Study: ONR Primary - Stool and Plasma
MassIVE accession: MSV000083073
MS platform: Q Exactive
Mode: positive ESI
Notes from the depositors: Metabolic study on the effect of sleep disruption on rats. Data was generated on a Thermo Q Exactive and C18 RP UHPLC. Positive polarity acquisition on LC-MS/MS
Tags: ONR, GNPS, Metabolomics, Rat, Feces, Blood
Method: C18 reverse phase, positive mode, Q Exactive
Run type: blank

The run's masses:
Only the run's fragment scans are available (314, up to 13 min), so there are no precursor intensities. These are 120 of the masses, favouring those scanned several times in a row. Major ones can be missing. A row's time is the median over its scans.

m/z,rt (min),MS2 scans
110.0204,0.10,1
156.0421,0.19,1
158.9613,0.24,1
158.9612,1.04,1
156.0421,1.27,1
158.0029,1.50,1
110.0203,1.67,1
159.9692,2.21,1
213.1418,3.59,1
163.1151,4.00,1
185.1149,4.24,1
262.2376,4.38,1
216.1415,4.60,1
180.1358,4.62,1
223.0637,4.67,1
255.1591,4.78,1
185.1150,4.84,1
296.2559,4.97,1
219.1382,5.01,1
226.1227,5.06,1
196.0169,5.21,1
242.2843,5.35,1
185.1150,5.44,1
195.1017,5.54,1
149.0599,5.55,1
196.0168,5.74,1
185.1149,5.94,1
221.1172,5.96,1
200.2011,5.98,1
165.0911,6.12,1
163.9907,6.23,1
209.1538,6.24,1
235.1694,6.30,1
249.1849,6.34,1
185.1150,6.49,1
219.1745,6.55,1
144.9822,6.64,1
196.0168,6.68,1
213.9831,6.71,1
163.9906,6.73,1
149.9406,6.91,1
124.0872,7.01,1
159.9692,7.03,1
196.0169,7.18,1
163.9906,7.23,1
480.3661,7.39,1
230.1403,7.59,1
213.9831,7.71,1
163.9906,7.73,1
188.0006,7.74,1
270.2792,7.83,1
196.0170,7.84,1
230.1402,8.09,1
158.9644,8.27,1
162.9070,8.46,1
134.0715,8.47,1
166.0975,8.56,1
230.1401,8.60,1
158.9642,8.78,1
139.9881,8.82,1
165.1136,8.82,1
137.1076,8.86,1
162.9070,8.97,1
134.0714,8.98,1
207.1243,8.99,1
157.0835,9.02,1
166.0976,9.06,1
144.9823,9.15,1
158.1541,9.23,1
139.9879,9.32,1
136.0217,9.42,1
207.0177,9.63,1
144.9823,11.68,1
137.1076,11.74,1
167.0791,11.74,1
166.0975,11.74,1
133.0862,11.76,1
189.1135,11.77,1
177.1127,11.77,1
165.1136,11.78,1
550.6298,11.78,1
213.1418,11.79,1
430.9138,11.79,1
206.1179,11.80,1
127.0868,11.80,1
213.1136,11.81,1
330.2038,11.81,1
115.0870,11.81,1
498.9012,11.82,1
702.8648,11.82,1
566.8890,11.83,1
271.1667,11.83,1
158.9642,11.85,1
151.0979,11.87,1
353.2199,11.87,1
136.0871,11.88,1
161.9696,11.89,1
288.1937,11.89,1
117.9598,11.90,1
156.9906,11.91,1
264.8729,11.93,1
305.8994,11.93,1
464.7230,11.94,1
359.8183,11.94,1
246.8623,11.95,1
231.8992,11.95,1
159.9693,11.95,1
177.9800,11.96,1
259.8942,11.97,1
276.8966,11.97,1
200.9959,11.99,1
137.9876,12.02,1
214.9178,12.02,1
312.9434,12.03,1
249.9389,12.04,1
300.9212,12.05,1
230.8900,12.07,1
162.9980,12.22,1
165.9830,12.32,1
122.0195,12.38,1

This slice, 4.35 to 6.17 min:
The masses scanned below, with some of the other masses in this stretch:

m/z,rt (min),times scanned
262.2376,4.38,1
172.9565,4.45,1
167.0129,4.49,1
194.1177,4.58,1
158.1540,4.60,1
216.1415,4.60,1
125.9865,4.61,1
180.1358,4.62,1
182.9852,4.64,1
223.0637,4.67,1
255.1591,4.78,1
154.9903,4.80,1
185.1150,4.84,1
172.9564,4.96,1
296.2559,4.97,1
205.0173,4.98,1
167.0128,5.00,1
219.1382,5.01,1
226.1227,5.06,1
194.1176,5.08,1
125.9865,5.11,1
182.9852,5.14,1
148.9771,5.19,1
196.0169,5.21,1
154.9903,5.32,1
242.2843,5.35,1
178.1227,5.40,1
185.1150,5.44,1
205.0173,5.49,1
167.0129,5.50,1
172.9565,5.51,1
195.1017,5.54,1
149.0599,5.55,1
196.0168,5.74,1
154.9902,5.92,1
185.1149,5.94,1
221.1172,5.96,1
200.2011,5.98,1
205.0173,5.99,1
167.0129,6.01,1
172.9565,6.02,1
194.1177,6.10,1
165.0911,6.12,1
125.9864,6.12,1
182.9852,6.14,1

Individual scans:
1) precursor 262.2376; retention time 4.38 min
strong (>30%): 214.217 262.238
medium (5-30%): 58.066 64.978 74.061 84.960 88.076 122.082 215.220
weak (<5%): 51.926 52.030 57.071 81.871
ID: Fragment formulas: 214.217 C13H28NO+, 88.076 C4H10NO+. [M+H]+ of C14H31NO3; a weak lead is N,N-bis(2-hydroxyethyl)decan-1-amine oxide, CCCCCCCCCC[N+]([O-])(CCO)CCO or something close to it.

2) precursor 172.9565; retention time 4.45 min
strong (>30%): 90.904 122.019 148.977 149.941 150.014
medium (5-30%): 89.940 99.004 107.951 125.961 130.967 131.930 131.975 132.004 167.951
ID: Reads as inorganic or metal-containing ion.

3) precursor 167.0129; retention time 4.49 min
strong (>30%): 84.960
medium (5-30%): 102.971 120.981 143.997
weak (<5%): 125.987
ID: Reads as inorganic or metal-containing ion.

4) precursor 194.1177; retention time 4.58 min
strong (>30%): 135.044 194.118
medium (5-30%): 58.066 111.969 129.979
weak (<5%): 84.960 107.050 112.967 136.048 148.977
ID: Losses from the precursor: C3H9N to 135.044. Composition C11H16NO2+; not identified further. This scan alone may not settle the call.
Chance of each structure for C11H16NO2 [M]+: (4-carboxyphenyl)methyl-trimethylazanium, C[N+](C)(C)Cc1ccc(C(=O)O)cc1, p=0.47; something else, p=0.53

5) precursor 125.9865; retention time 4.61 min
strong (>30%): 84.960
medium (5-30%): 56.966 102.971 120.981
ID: Probably not a sample metabolite as such: calcium adduct ion, CaC3H4NO2+.

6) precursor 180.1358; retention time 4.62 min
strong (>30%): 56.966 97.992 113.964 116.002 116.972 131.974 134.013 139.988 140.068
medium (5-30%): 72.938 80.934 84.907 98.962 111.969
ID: Composition C9H19NNaO+; not identified further. This ion alone may not settle the call. Much of the strong signal is not assigned to this ion.

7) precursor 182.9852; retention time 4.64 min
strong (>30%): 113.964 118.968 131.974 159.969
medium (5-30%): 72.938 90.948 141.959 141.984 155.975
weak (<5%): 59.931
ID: Reads as inorganic or metal-containing ion.

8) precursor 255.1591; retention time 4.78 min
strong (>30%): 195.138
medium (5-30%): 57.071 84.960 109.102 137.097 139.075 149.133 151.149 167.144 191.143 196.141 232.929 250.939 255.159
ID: Losses from the precursor: C2H4O2 to 195.138, C6H10O4 to 109.102. Fragment formulas: 195.138 C12H19O2+, 109.102 C8H13+. Likely formula C14H22O4 ([M+H]+, ion C14H23O4+).

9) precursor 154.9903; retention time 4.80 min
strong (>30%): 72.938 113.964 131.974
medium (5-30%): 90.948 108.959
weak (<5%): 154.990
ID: Reads as inorganic or metal-containing ion.

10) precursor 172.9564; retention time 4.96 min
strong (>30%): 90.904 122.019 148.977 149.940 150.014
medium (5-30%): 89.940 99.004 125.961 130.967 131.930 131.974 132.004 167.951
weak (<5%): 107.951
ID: Reads as inorganic or metal-containing ion.

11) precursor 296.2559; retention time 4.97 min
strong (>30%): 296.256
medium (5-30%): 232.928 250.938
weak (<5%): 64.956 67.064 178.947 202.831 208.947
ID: Composition C16H35NNaO2+; not identified further. This ion alone may not settle the call.

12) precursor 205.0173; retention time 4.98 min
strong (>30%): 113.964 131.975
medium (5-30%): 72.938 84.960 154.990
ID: Reads as inorganic or metal-containing ion.

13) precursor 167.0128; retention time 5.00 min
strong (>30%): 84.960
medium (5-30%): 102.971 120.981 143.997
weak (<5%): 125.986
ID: Reads as inorganic or metal-containing ion.

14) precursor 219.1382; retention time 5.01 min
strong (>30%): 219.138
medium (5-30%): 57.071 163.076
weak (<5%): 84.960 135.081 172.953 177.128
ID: Losses from the precursor: C2H2O to 177.128, C4H8 to 163.076. Assigned product ions: 163.076 C10H11O2+, 57.071 C4H9+. Likely formula C14H18O2 ([M+H]+, ion C14H19O2+).

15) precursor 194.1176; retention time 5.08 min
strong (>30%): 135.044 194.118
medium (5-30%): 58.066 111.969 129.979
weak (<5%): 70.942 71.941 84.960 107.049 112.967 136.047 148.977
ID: Losses from the precursor: C3H9N to 135.044. Fragment formulas: 135.044 C8H7O2+, 58.066 C3H8N+. [M]+ of C11H16NO2; best candidate, uncertain: (4-carboxyphenyl)methyl-trimethylazanium, C[N+](C)(C)Cc1ccc(C(=O)O)cc1.
Chance of each structure for C11H16NO2 [M]+: (4-carboxyphenyl)methyl-trimethylazanium, C[N+](C)(C)Cc1ccc(C(=O)O)cc1, p=0.52; something else, p=0.48

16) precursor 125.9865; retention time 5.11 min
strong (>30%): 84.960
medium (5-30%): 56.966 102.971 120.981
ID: Probably not a sample metabolite as such: calcium adduct ion, CaC3H4NO2+.

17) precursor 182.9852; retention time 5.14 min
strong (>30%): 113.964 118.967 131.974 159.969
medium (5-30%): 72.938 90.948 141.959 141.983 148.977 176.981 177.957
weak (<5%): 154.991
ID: Reads as inorganic or metal-containing ion.

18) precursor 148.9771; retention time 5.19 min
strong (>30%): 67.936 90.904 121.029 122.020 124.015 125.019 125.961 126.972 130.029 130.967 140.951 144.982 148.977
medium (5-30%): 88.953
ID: Reads as inorganic or metal-containing ion. This scan alone may not settle the call.

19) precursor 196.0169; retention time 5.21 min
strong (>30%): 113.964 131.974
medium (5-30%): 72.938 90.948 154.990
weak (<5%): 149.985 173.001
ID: Reads as inorganic or metal-containing ion.

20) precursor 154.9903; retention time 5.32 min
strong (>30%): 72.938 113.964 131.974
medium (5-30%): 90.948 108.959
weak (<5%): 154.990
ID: Reads as inorganic or metal-containing ion.

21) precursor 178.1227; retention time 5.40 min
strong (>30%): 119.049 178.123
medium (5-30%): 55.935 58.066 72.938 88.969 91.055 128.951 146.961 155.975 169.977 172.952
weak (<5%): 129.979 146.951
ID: Losses from the precursor: C3H9N to 119.049. Composition C11H16NO+; not identified further. This scan alone may not settle the call.

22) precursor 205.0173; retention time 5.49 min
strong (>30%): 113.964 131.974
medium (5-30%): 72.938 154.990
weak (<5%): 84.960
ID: Reads as inorganic or metal-containing ion.

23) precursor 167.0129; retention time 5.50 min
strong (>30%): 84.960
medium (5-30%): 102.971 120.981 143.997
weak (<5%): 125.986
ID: Reads as inorganic or metal-containing ion.

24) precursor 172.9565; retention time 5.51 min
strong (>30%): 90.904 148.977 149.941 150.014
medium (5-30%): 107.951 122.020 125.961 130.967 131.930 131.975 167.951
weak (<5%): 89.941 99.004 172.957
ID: Reads as inorganic or metal-containing ion.

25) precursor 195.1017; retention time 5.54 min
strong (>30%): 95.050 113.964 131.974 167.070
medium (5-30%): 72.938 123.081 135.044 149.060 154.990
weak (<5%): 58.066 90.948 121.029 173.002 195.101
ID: Losses from the precursor: C2H4 to 167.070, C2H6O to 149.060. Assigned product ions: 167.070 C9H11O3+, 149.060 C9H9O2+, 135.044 C8H7O2+, 123.081 C8H11O+, 95.050 C6H7O+. Likely formula C11H14O3 ([M+H]+, ion C11H15O3+). Much of the strong signal is not assigned to this ion.

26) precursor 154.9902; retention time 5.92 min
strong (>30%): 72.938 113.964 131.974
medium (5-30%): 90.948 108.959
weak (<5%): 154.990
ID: Reads as inorganic or metal-containing ion.

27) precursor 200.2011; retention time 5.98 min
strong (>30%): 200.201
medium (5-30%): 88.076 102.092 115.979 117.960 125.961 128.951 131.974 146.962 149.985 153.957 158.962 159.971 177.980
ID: Assigned ions: 102.092 C5H12NO+, 88.076 C4H10NO+. Likely formula C12H25NO ([M+H]+, ion C12H26NO+).

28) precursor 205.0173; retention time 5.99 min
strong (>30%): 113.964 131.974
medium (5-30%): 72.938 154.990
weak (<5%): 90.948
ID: Reads as inorganic or metal-containing ion.

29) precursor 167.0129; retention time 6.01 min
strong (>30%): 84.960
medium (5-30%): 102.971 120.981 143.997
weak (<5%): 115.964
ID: Reads as inorganic or metal-containing ion.

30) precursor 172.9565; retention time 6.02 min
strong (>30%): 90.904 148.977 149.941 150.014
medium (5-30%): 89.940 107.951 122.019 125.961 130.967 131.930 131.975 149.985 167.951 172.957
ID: Reads as inorganic or metal-containing ion.

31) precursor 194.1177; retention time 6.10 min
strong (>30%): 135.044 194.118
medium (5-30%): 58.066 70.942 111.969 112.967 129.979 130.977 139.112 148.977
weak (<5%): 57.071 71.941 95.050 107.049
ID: Losses from the precursor: C3H9N to 135.044. Assigned product ions: 139.112 C9H15O+, 135.044 C8H7O2+, 58.066 C3H8N+. [M]+ of C11H16NO2; best candidate, uncertain: (4-carboxyphenyl)methyl-trimethylazanium, C[N+](C)(C)Cc1ccc(C(=O)O)cc1.
Chance of each structure for C11H16NO2 [M]+: (4-carboxyphenyl)methyl-trimethylazanium, C[N+](C)(C)Cc1ccc(C(=O)O)cc1, p=0.51; something else, p=0.49

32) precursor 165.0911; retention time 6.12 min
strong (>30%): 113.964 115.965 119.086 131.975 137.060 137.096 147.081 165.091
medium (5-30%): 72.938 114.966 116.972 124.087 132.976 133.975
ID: Losses from the precursor: H2O to 147.081, CO to 137.096, C2H4 to 137.060, CH2O2 to 119.086. Fragments: 137.096 C9H13O+, 137.060 C8H9O2+, 119.086 C9H11+. Likely formula C10H12O2 ([M+H]+, ion C10H13O2+).

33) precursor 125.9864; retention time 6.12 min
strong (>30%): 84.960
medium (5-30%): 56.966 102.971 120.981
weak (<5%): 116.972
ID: Probably not a sample metabolite as such: calcium adduct ion, CaC3H4NO2+.

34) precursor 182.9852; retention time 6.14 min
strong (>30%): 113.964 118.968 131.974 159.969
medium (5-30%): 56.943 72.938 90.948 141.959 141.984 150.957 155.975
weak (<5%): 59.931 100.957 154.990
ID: Reads as inorganic or metal-containing ion.

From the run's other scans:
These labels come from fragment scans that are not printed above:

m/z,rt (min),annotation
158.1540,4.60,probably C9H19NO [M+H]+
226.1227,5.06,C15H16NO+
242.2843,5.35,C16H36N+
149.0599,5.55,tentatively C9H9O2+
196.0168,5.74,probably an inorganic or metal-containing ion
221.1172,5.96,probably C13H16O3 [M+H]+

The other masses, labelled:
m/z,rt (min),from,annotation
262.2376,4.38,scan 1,"tentatively N,N-bis(2-hydroxyethyl)decan-1-amine oxide or an isomer, C14H31NO3 [M+H]+, usually a lab contaminant"
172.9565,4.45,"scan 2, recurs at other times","probably an inorganic or metal-containing ion (perhaps background, or a peak's tail)"
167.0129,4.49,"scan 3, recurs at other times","probably an inorganic or metal-containing ion (perhaps background, or a peak's tail)"
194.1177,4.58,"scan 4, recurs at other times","probably C11H16NO2+ (perhaps background, or a peak's tail)"
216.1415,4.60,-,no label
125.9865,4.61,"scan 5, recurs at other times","probably a calcium adduct ion (perhaps background, or a peak's tail)"
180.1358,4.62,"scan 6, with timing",probably [M+Na]+ of the molecule that gives 158.1540 (C9H19NO)
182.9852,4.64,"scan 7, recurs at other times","probably an inorganic or metal-containing ion (perhaps background, or a peak's tail)"
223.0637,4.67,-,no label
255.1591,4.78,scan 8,probably C14H22O4 [M+H]+
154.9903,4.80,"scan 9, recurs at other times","probably an inorganic or metal-containing ion (perhaps background, or a peak's tail)"
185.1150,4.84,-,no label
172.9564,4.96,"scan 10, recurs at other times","probably an inorganic or metal-containing ion (perhaps background, or a peak's tail)"
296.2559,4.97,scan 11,probably C16H35NNaO2+
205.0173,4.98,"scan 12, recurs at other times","probably an inorganic or metal-containing ion (perhaps background, or a peak's tail)"
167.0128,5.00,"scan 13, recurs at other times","probably an inorganic or metal-containing ion (perhaps background, or a peak's tail)"
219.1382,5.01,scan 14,probably C14H18O2 [M+H]+
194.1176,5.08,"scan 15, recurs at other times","tentatively (4-carboxyphenyl)methyl-trimethylazanium, C11H16NO2 [M]+, usually a lab contaminant (perhaps background, or a peak's tail)"
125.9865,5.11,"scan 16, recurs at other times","probably a calcium adduct ion (perhaps background, or a peak's tail)"
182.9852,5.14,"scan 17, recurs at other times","probably an inorganic or metal-containing ion (perhaps background, or a peak's tail)"
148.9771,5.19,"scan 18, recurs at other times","probably an inorganic or metal-containing ion (perhaps background, or a peak's tail)"
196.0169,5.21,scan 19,probably an inorganic or metal-containing ion
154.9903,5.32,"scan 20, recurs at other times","probably an inorganic or metal-containing ion (perhaps background, or a peak's tail)"
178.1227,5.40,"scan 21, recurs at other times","probably C11H16NO+ (perhaps background, or a peak's tail)"
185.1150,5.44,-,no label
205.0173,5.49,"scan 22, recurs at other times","probably an inorganic or metal-containing ion (perhaps background, or a peak's tail)"
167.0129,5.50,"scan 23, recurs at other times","probably an inorganic or metal-containing ion (perhaps background, or a peak's tail)"
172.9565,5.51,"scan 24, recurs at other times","probably an inorganic or metal-containing ion (perhaps background, or a peak's tail)"
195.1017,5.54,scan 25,probably C11H14O3 [M+H]+ (the spectrum may be mixed)
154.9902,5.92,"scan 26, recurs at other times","probably an inorganic or metal-containing ion (perhaps background, or a peak's tail)"
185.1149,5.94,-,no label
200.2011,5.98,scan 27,probably C12H25NO [M+H]+
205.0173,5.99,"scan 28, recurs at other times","probably an inorganic or metal-containing ion (perhaps background, or a peak's tail)"
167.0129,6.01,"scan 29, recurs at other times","probably an inorganic or metal-containing ion (perhaps background, or a peak's tail)"
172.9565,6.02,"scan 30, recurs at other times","probably an inorganic or metal-containing ion (perhaps background, or a peak's tail)"
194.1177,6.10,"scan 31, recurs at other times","tentatively (4-carboxyphenyl)methyl-trimethylazanium, C11H16NO2 [M]+, usually a lab contaminant (perhaps background, or a peak's tail)"
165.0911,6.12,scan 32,probably C10H12O2 [M+H]+
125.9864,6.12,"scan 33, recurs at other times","probably a calcium adduct ion (perhaps background, or a peak's tail)"
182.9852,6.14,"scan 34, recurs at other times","probably an inorganic or metal-containing ion (perhaps background, or a peak's tail)"

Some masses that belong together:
- At 4.60 min, 2 masses probably come from one molecule, C9H19NO: 158.1540 [M+H]+ and 180.1358 [M+Na]+.